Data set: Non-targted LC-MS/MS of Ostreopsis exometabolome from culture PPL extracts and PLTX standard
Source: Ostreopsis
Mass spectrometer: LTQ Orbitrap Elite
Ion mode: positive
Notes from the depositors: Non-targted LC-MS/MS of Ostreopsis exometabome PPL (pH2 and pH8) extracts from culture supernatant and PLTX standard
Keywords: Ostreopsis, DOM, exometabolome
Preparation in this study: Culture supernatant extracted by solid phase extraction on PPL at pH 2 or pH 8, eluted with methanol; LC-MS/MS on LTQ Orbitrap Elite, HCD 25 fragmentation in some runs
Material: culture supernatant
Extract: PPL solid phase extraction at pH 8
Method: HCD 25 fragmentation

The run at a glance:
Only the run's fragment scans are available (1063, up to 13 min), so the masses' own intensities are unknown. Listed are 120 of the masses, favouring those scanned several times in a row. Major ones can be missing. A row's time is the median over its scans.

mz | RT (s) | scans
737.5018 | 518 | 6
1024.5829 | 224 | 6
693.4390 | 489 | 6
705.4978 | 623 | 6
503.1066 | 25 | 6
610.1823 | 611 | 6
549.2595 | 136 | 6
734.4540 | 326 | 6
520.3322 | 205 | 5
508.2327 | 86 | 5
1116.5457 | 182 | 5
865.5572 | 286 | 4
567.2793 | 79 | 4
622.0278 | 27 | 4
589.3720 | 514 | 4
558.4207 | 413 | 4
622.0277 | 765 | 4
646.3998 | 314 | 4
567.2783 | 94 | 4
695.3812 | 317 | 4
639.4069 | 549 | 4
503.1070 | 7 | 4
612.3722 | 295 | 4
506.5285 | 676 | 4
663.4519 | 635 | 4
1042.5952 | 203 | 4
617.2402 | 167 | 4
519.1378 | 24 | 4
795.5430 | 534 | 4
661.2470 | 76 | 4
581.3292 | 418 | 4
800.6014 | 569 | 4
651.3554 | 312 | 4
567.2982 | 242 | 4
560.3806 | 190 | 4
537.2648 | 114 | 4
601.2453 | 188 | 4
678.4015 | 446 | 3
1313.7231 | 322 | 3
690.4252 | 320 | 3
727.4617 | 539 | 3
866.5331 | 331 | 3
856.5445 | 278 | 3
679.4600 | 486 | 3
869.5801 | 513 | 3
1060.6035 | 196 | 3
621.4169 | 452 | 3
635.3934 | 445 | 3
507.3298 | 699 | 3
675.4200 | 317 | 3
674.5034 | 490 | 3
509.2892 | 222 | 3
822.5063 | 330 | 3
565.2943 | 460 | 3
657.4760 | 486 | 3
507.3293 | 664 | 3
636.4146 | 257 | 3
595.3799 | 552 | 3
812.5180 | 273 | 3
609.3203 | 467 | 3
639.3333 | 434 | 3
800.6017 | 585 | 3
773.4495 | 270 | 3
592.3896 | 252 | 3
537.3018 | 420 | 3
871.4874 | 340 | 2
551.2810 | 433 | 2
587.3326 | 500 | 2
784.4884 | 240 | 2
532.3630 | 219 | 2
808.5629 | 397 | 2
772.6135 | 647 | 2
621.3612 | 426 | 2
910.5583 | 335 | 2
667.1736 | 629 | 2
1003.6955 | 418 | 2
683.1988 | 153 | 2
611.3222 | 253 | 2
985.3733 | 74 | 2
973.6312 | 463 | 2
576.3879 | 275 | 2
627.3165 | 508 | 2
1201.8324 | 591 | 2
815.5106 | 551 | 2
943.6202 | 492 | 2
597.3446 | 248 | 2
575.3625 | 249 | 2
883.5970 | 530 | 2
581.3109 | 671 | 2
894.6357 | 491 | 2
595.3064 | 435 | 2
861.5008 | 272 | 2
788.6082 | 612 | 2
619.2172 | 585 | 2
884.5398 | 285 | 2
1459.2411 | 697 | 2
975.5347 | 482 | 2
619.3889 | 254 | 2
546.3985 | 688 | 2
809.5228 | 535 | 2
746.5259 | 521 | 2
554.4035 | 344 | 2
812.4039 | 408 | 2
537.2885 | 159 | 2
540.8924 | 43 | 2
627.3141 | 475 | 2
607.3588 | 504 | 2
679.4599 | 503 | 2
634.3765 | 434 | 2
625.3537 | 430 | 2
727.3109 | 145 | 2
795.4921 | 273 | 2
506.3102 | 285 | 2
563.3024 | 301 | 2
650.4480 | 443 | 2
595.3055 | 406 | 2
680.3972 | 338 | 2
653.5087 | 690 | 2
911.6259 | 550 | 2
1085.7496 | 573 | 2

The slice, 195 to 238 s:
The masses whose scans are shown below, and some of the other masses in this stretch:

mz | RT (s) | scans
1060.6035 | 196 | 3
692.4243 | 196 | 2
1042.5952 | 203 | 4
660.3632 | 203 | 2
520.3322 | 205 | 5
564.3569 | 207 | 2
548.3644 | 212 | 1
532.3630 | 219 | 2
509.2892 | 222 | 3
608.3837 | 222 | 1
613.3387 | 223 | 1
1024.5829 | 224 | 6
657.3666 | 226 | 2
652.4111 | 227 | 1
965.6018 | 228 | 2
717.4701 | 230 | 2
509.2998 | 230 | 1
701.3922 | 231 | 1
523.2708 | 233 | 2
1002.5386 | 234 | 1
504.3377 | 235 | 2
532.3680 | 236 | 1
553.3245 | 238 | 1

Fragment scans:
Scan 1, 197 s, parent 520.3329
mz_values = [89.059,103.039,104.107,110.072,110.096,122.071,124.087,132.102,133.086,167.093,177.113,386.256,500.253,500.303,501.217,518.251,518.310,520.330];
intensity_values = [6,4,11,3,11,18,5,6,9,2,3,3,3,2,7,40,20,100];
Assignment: Assigned product ions: 103.039 C4H7O3+, 89.059 C4H9O2+. Ion formula probably C22H50NO12+.

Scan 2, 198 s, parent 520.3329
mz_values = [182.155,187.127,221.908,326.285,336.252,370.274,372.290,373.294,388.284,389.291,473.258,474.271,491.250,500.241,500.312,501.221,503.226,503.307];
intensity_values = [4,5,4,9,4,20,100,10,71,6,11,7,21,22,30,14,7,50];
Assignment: Precursor loses NH3 to 503.307. Composition C22H50NO12+; not identified further. This scan alone may not settle the call.

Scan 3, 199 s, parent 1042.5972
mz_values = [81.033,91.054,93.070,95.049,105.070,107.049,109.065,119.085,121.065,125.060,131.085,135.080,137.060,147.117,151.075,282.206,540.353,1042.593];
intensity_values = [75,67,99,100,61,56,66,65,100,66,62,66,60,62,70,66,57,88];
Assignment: Fragments: 121.065 C8H9O+, 95.049 C6H7O+, 93.070 C7H9+, 81.033 C5H5O+. Ion formula probably C53H88NO19+. Estimated probability 0.86.

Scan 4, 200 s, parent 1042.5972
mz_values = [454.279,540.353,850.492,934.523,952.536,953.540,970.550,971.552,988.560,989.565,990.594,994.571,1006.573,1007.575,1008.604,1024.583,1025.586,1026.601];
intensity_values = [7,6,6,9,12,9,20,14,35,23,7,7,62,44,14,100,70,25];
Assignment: Precursor loses H2O to 1024.583, 2 H2O to 1006.573, 3 H2O to 988.560. Ion formula probably C53H88NO19+. This scan alone may not settle the call. Estimated probability 0.85.

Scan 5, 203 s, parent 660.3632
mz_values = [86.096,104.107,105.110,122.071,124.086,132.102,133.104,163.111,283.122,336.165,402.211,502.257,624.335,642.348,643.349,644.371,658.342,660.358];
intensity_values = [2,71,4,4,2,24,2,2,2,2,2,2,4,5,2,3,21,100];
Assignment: Small ions: 132.102 C6H14NO2+, 104.107 C5H14NO+. Commonly read as 104.107 (choline), though other structures fit.

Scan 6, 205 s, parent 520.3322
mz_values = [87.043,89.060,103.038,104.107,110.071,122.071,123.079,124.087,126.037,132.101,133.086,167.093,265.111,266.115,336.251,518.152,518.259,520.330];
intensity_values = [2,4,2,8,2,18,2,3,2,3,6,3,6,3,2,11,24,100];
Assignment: Composition C22H50NO12+; not identified further. This scan alone may not settle the call.

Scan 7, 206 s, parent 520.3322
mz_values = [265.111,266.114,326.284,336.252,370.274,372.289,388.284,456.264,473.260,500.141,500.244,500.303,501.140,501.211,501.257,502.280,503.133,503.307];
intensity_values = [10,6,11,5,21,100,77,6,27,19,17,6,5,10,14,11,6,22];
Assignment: Composition C22H50NO12+; not identified further. This scan alone may not settle the call.

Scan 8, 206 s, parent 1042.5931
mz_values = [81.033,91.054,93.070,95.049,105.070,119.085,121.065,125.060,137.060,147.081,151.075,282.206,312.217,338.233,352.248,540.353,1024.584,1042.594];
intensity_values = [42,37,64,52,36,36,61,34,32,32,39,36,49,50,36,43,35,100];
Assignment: Precursor loses H2O to 1024.584. Fragments: 121.065 C8H9O+, 95.049 C6H7O+, 93.070 C7H9+. Ion formula probably C53H88NO19+. Estimated probability 0.86.

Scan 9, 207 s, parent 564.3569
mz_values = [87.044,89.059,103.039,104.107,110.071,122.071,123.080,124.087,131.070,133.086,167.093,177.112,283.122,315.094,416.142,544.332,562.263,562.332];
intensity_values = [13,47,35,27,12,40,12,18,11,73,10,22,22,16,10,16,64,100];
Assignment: Ion formula probably C24H54NO13+. This scan alone may not settle the call.

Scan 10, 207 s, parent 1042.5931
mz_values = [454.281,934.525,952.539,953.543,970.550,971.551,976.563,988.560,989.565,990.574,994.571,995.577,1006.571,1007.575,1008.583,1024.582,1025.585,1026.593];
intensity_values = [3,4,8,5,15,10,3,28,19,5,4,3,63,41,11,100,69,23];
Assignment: Precursor loses H2O to 1024.582, 2 H2O to 1006.571, 3 H2O to 988.560. Ion formula probably C53H88NO19+. This scan alone may not settle the call. Estimated probability 0.85.

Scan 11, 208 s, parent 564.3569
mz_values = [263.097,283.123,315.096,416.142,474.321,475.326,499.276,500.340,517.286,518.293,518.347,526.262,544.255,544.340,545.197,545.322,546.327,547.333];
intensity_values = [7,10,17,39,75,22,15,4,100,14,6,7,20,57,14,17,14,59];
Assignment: Ion formula probably C24H54NO13+. This scan alone may not settle the call. Much of the strong signal is not assigned to this ion.

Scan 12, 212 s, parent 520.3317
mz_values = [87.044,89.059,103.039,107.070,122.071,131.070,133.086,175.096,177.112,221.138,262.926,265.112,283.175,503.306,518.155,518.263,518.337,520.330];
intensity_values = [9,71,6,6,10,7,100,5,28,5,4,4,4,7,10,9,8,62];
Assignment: Assigned product ions: 177.112 C8H17O4+, 89.059 C4H9O2+, 87.044 C4H7O2+. Level 3: C22H46O12 | [M+NH4]+ | undecaethylene glycol or isomer | OCCOCCOCCOCCOCCOCCOCCOCCOCCOCCOCCO. (Organooxygen compounds)

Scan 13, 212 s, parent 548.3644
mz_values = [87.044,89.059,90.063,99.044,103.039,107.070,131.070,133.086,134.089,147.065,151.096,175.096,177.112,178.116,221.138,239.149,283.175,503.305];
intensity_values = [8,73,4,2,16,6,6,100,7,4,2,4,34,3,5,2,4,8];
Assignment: Fragments: 177.112 C8H17O4+, 103.039 C4H7O3+, 89.059 C4H9O2+, 87.044 C4H7O2+. Ion C24H54NO12+, likely [M+NH4]+ of C24H50O12; structure open. Estimated probability 0.93. Likely class: Organooxygen compounds.

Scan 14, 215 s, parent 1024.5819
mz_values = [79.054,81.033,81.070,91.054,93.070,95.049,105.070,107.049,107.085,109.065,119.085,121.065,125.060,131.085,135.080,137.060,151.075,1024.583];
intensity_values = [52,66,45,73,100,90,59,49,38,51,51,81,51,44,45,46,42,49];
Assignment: Assigned ions: 95.049 C6H7O+, 93.070 C7H9+. Composition C53H86NO18+; not identified further. Estimated probability 0.92.

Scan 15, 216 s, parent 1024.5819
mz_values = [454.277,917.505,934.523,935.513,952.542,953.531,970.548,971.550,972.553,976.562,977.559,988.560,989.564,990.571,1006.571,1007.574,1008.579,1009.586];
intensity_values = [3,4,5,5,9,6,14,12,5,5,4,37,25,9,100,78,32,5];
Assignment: Precursor loses H2O to 1006.571, 2 H2O to 988.560, 3 H2O to 970.548. Fragment formulas: 1006.571 C53H84NO17+, 988.560 C53H82NO16+, 970.548 C53H80NO15+. Ion formula probably C53H86NO18+. Estimated probability 0.54.

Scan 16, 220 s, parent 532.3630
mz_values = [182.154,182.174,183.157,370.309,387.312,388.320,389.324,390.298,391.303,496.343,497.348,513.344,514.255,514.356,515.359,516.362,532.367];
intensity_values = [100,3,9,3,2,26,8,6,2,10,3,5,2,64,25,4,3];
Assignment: Fragments: 496.343 C31H46NO4+, 388.320 C25H42NO2+, 182.154 C11H20NO+. Composition C31H50NO6+; not identified further. Estimated probability 0.91.

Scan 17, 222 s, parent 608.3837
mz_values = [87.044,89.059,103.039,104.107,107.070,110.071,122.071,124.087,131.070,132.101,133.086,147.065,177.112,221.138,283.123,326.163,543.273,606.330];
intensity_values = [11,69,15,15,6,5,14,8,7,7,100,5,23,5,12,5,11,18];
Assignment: Fragments: 177.112 C8H17O4+, 103.039 C4H7O3+, 89.059 C4H9O2+, 87.044 C4H7O2+. Likely HO-PEG13-OH, OCCOCCOCCOCCOCCOCCOCCOCCOCCOCCOCCOCCOCCO (C26H54O14, [M+NH4]+). Estimated probability 0.83. Likely class: Organooxygen compounds.
Chance of each structure for C26H54O14 [M+NH4]+:
- HO-PEG13-OH, OCCOCCOCCOCCOCCOCCOCCOCCOCCOCCOCCOCCOCCO (0.83)
- none of these (0.17)

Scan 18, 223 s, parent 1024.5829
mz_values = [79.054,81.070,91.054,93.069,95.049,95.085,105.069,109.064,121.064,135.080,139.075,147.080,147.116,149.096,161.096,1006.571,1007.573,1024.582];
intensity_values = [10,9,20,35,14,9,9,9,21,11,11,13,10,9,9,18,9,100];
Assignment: Precursor loses H2O to 1006.571. Fragments: 1006.571 C53H84NO17+, 147.080 C10H11O+, 121.064 C8H9O+, 95.049 C6H7O+, 93.069 C7H9+, 91.054 C7H7+. Ion formula probably C53H86NO18+. Estimated probability 0.77.

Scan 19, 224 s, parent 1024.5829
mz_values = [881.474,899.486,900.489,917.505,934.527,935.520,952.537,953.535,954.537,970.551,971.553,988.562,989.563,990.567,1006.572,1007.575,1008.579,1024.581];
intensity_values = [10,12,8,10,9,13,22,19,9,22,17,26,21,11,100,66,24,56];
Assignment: Precursor loses H2O to 1006.572, 2 H2O to 988.562, 3 H2O to 970.551. Peaks explained: 1006.572 C53H84NO17+, 988.562 C53H82NO16+. Ion formula probably C53H86NO18+. Estimated probability 0.54.

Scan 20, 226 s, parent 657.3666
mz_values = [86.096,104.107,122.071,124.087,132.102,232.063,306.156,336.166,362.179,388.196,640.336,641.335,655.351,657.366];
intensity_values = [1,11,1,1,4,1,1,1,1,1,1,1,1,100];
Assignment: Ion formula probably C28H58NaO15+. Another ion of the same compound would help confirm this.

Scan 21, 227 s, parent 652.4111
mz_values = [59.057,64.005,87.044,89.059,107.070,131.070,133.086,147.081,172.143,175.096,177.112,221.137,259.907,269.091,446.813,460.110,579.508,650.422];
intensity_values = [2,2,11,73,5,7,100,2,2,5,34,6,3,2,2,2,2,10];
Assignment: Fragments: 177.112 C8H17O4+, 89.059 C4H9O2+, 87.044 C4H7O2+. C28H58O15, [M+NH4]+: HO-PEG14-OH or an isomer (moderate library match). OCCOCCOCCOCCOCCOCCOCCOCCOCCOCCOCCOCCOCCOCCO

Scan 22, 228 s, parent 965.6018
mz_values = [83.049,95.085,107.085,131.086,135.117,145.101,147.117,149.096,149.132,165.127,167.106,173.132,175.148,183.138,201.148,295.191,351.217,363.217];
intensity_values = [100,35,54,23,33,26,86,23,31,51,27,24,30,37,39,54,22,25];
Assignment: Small ions: 165.127 C11H17O+, 147.117 C11H15+, 135.117 C10H15+, 107.085 C8H11+, 95.085 C7H11+.

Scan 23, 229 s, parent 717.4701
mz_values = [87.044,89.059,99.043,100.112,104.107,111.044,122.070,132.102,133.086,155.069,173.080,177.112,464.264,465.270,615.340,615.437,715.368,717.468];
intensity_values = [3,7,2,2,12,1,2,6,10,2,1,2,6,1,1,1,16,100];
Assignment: Small ions: 132.102 C6H14NO2+, 104.107 C5H14NO+, 100.112 C6H14N+, 89.059 C4H9O2+, 87.044 C4H7O2+. Commonly read as 104.107 (choline), 89.059 (polyethylene glycol unit), though other structures fit.

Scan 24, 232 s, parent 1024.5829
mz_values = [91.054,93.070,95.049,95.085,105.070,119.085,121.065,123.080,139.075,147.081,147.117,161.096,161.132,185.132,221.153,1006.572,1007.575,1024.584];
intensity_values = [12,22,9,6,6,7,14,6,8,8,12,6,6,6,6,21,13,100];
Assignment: Precursor loses H2O to 1006.572. Fragment formulas: 1006.572 C53H84NO17+, 147.117 C11H15+, 121.065 C8H9O+, 93.070 C7H9+. Ion formula probably C53H86NO18+. Estimated probability 0.77.

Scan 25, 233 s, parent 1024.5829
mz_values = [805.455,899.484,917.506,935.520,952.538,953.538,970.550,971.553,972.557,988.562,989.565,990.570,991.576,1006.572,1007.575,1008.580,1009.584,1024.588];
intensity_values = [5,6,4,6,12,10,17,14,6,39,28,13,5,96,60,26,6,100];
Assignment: Precursor loses H2O to 1006.572, 2 H2O to 988.562, 3 H2O to 970.550. Assigned product ions: 1006.572 C53H84NO17+, 988.562 C53H82NO16+, 970.550 C53H80NO15+. Ion formula probably C53H86NO18+. Estimated probability 0.54.

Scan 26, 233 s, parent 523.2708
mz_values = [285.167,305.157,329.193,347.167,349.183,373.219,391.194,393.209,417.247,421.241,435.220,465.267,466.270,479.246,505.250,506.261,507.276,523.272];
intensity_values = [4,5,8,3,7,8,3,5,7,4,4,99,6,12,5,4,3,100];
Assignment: Formula candidates: C28H43O7S+ 0.17.

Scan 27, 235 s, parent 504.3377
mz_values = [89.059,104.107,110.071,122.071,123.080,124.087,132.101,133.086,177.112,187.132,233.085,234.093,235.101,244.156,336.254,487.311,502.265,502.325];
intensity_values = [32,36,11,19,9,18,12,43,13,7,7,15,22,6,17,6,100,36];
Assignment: Small ions: 122.071 C6H8N3+, 110.071 C5H8N3+, 104.107 C5H14NO+, 89.059 C4H9O2+. Commonly read as 104.107 (choline), 89.059 (polyethylene glycol unit), though other structures fit.

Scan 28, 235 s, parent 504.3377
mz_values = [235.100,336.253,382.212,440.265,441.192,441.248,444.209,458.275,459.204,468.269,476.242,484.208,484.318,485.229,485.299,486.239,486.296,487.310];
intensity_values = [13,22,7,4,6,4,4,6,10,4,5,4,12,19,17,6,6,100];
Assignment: Precursor loses NH3 to 487.310. Formula candidates: C26H50NO6S+ 0.08.

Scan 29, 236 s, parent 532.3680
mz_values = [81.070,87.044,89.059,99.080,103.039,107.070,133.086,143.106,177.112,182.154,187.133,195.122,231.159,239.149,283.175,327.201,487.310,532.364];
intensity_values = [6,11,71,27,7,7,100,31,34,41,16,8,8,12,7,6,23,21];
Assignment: Precursor loses C2H7N to 487.310. Small ions: 143.106 C8H15O2+, 107.070 C4H11O3+, 103.039 C4H7O3+, 89.059 C4H9O2+, 87.044 C4H7O2+. Commonly read as 89.059 (polyethylene glycol unit), though other structures fit.

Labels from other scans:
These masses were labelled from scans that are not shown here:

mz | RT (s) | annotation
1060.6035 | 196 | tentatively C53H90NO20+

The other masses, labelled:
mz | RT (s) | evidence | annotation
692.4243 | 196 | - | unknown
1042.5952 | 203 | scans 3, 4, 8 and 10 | tentatively C53H88NO19+
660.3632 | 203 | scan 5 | unknown
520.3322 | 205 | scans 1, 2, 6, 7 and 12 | tentatively undecaethylene glycol or an isomer, C22H46O12 [M+NH4]+, usually a lab contaminant
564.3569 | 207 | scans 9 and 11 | tentatively C24H54NO13+
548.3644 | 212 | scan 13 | probably C24H50O12 [M+NH4]+, in a PEG-type series, so probably a contaminant
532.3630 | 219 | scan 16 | C31H50NO6+
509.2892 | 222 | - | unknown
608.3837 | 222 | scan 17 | likely HO-PEG13-OH, C26H54O14 [M+NH4]+, usually a lab contaminant
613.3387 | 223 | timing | probably [M+Na]+ of the molecule that gives 608.3837 (likely HO-PEG13-OH), usually a lab contaminant
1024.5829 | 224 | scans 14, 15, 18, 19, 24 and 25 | C53H86NO18+
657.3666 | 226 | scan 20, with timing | probably [M+Na]+ of the molecule that gives 652.4111 (tentatively HO-PEG14-OH or an isomer), usually a lab contaminant
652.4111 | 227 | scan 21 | tentatively HO-PEG14-OH or an isomer, C28H58O15 [M+NH4]+, usually a lab contaminant
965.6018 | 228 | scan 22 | unknown
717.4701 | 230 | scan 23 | unknown
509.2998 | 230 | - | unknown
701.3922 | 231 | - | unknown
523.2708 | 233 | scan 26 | unknown
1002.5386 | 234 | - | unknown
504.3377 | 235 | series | likely a PEG-type polymer or detergent, in a series 44.026 Da apart in neutral mass
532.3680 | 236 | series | likely a PEG-type polymer or detergent, in a series 44.026 Da apart in neutral mass
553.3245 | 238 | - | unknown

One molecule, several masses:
- At 222 s, 2 masses probably come from one molecule, likely HO-PEG13-OH (C26H54O14), usually a lab contaminant: 608.3837 [M+NH4]+ and 613.3387 [M+Na]+.
- At 227 s, 2 masses probably come from one molecule, tentatively HO-PEG14-OH or an isomer (C28H58O15), usually a lab contaminant: 652.4111 [M+NH4]+ and 657.3666 [M+Na]+.